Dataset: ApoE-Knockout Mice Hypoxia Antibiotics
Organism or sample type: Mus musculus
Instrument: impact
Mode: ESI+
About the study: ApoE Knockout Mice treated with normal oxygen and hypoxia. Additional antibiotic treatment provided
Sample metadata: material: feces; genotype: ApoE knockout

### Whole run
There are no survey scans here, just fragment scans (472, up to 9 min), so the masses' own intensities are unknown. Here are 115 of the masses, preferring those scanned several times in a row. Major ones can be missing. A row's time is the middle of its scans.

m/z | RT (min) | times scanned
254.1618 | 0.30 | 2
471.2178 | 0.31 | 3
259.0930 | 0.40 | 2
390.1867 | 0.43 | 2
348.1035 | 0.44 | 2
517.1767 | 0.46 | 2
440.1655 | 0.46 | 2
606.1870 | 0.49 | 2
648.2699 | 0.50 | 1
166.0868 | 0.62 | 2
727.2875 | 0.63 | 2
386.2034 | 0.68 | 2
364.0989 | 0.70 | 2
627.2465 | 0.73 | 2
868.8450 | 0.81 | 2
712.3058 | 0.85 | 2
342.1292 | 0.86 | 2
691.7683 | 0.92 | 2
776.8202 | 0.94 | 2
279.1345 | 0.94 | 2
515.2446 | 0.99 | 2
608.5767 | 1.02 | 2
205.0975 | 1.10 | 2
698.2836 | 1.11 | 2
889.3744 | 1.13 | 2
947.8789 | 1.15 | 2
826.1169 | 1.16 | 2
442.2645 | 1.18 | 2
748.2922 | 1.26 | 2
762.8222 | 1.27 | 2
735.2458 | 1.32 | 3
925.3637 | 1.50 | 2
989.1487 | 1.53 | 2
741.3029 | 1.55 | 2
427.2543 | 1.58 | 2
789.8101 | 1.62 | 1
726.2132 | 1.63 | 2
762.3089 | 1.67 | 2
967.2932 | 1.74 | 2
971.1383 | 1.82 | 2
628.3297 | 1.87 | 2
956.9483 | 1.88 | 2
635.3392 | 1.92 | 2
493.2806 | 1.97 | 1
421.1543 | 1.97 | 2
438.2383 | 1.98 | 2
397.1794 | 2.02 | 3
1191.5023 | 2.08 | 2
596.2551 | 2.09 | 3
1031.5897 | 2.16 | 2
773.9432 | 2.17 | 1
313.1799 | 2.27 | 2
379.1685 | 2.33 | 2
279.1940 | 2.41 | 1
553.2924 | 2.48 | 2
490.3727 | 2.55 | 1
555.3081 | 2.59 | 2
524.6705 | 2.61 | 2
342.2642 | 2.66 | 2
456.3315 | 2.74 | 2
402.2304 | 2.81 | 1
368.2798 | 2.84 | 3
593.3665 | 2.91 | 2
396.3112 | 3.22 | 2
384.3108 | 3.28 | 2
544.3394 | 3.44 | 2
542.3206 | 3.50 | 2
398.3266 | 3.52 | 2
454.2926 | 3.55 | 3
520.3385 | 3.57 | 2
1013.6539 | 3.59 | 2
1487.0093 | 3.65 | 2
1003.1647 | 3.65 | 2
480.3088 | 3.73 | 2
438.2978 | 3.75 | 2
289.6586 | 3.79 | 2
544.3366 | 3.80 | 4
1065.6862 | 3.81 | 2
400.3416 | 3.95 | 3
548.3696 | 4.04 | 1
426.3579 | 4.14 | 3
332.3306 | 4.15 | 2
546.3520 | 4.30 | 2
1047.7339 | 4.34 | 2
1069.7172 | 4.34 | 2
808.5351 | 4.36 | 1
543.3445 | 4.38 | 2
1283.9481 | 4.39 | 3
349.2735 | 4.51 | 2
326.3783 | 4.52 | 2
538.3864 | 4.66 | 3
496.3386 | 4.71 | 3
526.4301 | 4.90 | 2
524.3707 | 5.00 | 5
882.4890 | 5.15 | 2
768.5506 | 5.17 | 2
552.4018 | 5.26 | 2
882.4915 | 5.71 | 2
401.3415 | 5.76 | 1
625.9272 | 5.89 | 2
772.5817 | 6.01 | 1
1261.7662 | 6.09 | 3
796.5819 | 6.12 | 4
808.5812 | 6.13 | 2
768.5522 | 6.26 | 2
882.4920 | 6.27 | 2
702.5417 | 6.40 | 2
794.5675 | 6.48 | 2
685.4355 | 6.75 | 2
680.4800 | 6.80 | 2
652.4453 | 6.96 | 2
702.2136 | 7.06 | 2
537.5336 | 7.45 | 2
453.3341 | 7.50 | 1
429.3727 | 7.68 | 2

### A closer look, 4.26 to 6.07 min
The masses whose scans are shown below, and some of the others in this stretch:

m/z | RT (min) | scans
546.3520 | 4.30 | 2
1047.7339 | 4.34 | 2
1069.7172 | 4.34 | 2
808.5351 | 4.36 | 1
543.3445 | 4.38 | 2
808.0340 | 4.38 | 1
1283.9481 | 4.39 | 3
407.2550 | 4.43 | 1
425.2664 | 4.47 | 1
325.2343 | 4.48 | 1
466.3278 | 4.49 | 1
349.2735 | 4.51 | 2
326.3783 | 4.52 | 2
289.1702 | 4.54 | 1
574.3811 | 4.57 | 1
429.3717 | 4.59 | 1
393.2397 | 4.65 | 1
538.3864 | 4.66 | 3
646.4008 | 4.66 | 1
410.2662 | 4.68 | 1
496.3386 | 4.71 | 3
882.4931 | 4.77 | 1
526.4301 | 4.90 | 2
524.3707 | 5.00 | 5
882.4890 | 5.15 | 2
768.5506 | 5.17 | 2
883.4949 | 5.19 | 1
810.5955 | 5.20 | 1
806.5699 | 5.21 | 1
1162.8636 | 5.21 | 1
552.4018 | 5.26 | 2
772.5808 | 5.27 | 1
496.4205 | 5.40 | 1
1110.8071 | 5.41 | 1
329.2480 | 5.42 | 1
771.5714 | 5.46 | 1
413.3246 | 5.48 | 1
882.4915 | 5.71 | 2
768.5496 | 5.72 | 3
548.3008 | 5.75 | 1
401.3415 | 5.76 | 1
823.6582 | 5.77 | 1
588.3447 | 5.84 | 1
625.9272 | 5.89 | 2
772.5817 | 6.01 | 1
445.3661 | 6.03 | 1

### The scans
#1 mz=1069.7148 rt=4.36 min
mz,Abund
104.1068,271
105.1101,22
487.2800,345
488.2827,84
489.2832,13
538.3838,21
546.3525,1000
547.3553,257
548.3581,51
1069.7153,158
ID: Ion formula C52H108N2NaO14P2+; adduct and structure open. Much of the strong signal is not assigned to this ion.

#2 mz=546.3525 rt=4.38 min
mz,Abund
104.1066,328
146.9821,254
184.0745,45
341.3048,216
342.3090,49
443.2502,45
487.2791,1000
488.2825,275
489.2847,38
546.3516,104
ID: [M+Na]+ of LPC 18:0, C26H54NO7P; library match, given at the level the spectrum supports.
Peak assignments:
- 104.1066: C5H14NO+
- 146.9821: C2H5NaO4P+
- 341.3048: C21H41O3+
- 487.2791: C23H45NaO7P+ (C3H9N lost)
- 546.3516: C26H54NNaO7P+ precursor

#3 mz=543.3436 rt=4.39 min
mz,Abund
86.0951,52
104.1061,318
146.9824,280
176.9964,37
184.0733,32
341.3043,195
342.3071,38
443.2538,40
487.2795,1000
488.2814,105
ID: Best ion formula, uncertain: C27H53NaO7P+. This ion alone may not settle the call.
Peak assignments:
- 146.9824: C2H5NaO4P+
- 341.3043: C21H41O3+
- 443.2538: C21H41NaO6P+
- 487.2795: C23H45NaO7P+ (C4H8 lost)

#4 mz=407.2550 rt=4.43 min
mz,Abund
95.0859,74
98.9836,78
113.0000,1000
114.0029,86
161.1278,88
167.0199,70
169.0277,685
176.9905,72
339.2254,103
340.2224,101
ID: Likely formula C20H39O6P ([M+H]+, ion C20H40O6P+). A better scan would help confirm this.
Candidates, with the chance of each:
- 0.11 CCCCCCCCCCCCCCCC(=O)OCC1COP(=O)(OC)O1 as [M+H]+ (in silico)
- 0.06 CCCCCCCCCCCCCCCC(=O)OCC(O)COP(=O)(O)OC as [M+H-H2O]+
- 0.83 not listed
Peak assignments:
- 95.0859: C7H11+
- 98.9836: H4O4P+
- 113.0000: CH6O4P+

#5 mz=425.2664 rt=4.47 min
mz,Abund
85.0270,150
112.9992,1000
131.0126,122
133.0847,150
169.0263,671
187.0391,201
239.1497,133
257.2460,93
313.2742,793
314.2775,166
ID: [M+H]+ of C20H41O7P; a weak lead is CCCCCCCCCCCCCCCC(=O)OCC(O)COP(=O)(O)OC or something close to it. Likely class: Glycerophospholipids.
Peak assignments:
- 112.9992: CH6O4P+
- 169.0263: C4H10O5P+
- 257.2460: C16H33O2+
- 313.2742: C19H37O3+

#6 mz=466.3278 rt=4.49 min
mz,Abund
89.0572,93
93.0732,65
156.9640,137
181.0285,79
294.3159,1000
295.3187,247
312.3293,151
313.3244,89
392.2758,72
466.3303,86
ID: Probably LPE O-18:1, C23H48NO6P, as [M+H]+.
Peak assignments:
- 294.3159: C20H40N+
- 466.3303: C23H49NO6P+ precursor

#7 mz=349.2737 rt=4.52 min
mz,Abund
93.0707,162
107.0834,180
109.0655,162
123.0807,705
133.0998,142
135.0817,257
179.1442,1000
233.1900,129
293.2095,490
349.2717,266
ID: Ion formula C22H37O3+; adduct and structure open.

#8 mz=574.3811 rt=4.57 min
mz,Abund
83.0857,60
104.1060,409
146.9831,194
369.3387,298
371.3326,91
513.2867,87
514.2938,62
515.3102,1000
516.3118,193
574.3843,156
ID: Likely formula C28H58NO7P ([M+Na]+, ion C28H58NNaO7P+). Likely class: Glycerophospholipids.
Peak assignments:
- 83.0857: C6H11+
- 104.1060: C5H14NO+
- 146.9831: C4H4O4P+
- 369.3387: C26H43N+•
- 371.3326: C26H43O+
- 515.3102: C25H49NaO7P+ (C3H9N lost)
- 574.3843: C28H58NNaO7P+ precursor

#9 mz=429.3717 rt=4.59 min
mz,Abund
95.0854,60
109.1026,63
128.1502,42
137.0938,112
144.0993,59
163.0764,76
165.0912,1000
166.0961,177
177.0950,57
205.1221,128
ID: Ion formula C29H49O2+; adduct and structure open. A better scan would help confirm this.
Peak assignments:
- 95.0854: C7H11+
- 165.0912: C10H13O2+
- 205.1221: C13H17O2+

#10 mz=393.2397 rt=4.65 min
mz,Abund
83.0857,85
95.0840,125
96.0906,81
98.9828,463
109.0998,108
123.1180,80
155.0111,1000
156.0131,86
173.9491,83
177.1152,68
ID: Best ion formula, uncertain: C19H38O6P+. A better scan would help confirm this.
Peak assignments:
- 83.0857: C6H11+
- 155.0111: C3H8O5P+

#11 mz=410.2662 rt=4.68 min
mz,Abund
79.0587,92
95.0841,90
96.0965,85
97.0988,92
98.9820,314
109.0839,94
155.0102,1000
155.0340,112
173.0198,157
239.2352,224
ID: [M+NH4]+ of C19H37O6P; probably CPA(16:0/0:0), CCCCCCCCCCCCCCCC(=O)OCC1COP(=O)(O)O1 or a near isomer.
Peak assignments:
- 155.0102: C3H8O5P+
- 173.0198: C3H10O6P+

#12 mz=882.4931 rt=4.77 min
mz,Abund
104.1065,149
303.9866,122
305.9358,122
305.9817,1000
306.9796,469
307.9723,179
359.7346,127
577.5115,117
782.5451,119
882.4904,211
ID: Low-mass fragments fit 104.1065 C5H14NO+.

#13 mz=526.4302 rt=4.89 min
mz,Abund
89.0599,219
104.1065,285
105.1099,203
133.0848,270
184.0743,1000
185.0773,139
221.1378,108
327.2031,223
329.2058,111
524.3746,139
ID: Low-mass fragments fit 104.1065 C5H14NO+, 89.0599 C4H9O2+.

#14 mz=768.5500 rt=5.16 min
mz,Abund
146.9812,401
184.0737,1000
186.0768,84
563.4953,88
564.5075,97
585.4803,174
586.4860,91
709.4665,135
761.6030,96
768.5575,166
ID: Best ion formula, uncertain: C43H79NO8P+.
Peak assignments:
- 184.0737: C5H15NO4P+
- 768.5575: C43H79NO8P+ precursor

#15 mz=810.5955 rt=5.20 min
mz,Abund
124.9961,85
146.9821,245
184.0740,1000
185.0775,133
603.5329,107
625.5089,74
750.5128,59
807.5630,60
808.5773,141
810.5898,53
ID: Likely formula C46H84NO8P ([M+H]+, ion C46H85NO8P+).
Peak assignments:
- 184.0740: C5H15NO4P+
- 603.5329: C39H71O4+

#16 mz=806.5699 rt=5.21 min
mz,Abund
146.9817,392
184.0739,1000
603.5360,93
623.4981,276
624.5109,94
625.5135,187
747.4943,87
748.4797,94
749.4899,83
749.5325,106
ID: Likely formula C46H80NO8P ([M+H]+, ion C46H81NO8P+).
Peak assignments:
- 184.0739: C5H15NO4P+
- 603.5360: C39H71O4+
- 747.4943: C43H72O8P+ (C3H9N lost)
- 749.5325: C43H76NO7P+•

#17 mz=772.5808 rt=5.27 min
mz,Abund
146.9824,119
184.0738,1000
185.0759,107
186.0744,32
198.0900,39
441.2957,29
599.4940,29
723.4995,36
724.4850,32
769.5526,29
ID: Likely formula C43H82NO8P ([M+H]+, ion C43H83NO8P+).
Peak assignments:
- 184.0738: C5H15NO4P+

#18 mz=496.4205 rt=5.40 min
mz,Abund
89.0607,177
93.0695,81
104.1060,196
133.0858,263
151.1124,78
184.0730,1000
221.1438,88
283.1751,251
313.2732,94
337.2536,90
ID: Low-mass fragments fit 151.1124 C10H15O+, 104.1060 C5H14NO+, 93.0695 C7H9+.

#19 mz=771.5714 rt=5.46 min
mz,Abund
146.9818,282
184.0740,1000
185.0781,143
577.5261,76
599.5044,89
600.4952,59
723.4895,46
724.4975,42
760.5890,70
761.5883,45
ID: Best ion formula, uncertain: C43H81NO8P+. The selected precursor is its M+1 isotope peak.

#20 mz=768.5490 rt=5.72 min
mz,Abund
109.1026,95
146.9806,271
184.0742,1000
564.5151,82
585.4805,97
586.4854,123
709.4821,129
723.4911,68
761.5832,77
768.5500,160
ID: Best ion formula, uncertain: C43H79NO8P+.
Peak assignments:
- 184.0742: C5H15NO4P+
- 564.5151: C39H66NO+
- 586.4854: C37H64NO4+
- 709.4821: C40H70O8P+ (C3H9N lost)
- 723.4911: C41H72O8P+ (C2H7N lost)
- 768.5500: C43H79NO8P+ precursor

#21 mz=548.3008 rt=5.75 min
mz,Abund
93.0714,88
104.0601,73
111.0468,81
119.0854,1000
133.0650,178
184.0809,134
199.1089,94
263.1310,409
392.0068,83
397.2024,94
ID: Low-mass fragments fit 119.0854 C9H11+.

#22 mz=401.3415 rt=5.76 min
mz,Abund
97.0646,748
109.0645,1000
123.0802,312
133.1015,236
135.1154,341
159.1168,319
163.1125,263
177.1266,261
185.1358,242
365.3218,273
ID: Likely formula C27H44O2 ([M+H]+, ion C27H45O2+). Likely class: Steroids and steroid derivatives.
Candidates for C27H44O2 [M+H]+, with the chance of each:
- 0.35 CC(C)CC(O)CC(C)C1CCC2C3CCC4=CC(=O)CCC4(C)C3CCC12C
- 0.07 CC(C)CCCC(C)C1(O)CCC2C3CCC4=CC(=O)CCC4(C)C3CCC21C
- 0.05 3-oxocholest-4-en-26-ol, CC(CO)CCCC(C)C1CCC2C3CCC4=CC(=O)CCC4(C)C3CCC12C
- 0.53 not listed
Peak assignments:
- 97.0646: C6H9O+
- 109.0645: C7H9O+
- 123.0802: C8H11O+
- 133.1015: C10H13+
- 159.1168: C12H15+
- 163.1125: C11H15O+
- 177.1266: C12H17O+
- 365.3218: C27H41+ (2 H2O lost)

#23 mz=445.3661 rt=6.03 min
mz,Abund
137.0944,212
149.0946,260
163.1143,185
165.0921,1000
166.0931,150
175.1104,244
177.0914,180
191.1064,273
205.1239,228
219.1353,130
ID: Best ion formula, uncertain: C29H49O3+.

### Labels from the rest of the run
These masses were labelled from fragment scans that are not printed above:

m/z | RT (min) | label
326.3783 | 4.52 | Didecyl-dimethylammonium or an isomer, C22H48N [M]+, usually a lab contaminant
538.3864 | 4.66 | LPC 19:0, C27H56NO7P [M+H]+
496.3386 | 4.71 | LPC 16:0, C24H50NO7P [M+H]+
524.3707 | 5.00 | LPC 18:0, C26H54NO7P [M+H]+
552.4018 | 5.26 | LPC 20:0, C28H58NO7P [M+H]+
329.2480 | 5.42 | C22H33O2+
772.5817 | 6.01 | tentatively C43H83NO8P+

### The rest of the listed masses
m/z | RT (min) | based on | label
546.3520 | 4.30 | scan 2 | putatively LPC 18:0, C26H54NO7P [M+Na]+
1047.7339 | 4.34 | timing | probably [2M+H]+ of the molecule that gives 546.3520 (putatively LPC 18:0)
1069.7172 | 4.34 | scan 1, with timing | probably [2M+Na]+ of the molecule that gives 546.3520 (putatively LPC 18:0)
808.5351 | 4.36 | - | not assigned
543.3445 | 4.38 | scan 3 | tentatively C27H53NaO7P+
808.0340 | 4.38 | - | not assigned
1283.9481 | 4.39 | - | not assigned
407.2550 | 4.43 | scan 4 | probably C20H39O6P [M+H]+
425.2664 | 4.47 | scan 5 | tentatively CCCCCCCCCCCCCCCC(=O)OCC(O)COP(=O)(O)OC or an isomer, C20H41O7P [M+H]+
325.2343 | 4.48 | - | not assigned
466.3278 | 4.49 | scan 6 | likely LPE O-18:1, C23H48NO6P [M+H]+
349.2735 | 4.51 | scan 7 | probably C22H37O3+
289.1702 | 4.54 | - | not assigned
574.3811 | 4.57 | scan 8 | probably C28H58NO7P [M+Na]+
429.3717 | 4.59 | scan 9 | probably C29H49O2+
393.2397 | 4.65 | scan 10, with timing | probably [M+H]+ of the molecule that gives 410.2662 (likely CPA(16:0/0:0) or an isomer)
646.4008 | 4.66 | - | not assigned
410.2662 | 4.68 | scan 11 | likely CPA(16:0/0:0) or an isomer, C19H37O6P [M+NH4]+
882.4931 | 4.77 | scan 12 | not assigned
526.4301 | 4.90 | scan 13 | not assigned
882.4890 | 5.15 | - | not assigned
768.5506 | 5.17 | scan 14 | tentatively C43H79NO8P+
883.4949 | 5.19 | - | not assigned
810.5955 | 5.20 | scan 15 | probably C46H84NO8P [M+H]+
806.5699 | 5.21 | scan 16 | probably C46H80NO8P [M+H]+
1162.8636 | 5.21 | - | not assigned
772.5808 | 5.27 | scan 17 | probably C43H82NO8P [M+H]+
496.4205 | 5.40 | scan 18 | not assigned
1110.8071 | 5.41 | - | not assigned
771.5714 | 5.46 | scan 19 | perhaps an isotope peak of C43H81NO8P+
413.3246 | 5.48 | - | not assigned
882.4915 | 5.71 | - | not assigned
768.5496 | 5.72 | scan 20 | tentatively C43H79NO8P+
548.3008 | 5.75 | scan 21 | not assigned
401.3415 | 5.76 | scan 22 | probably C27H44O2 [M+H]+
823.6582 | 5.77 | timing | probably [2M+Na]+ of the molecule that gives 401.3415 (C27H44O2)
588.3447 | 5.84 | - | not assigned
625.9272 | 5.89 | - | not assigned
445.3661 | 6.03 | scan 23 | tentatively C29H49O3+

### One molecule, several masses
- At 4.30 min, 3 masses probably come from one molecule, putatively LPC 18:0 (C26H54NO7P): 546.3520 [M+Na]+, 1047.7339 [2M+H]+ and 1069.7172 [2M+Na]+.
- At 4.68 min, 2 masses probably come from one molecule, likely CPA(16:0/0:0) or an isomer (C19H37O6P): 410.2662 [M+NH4]+ and 393.2397 [M+H]+.
- At 5.76 min, 2 masses probably come from one molecule, C27H44O2: 401.3415 [M+H]+ and 823.6582 [2M+Na]+.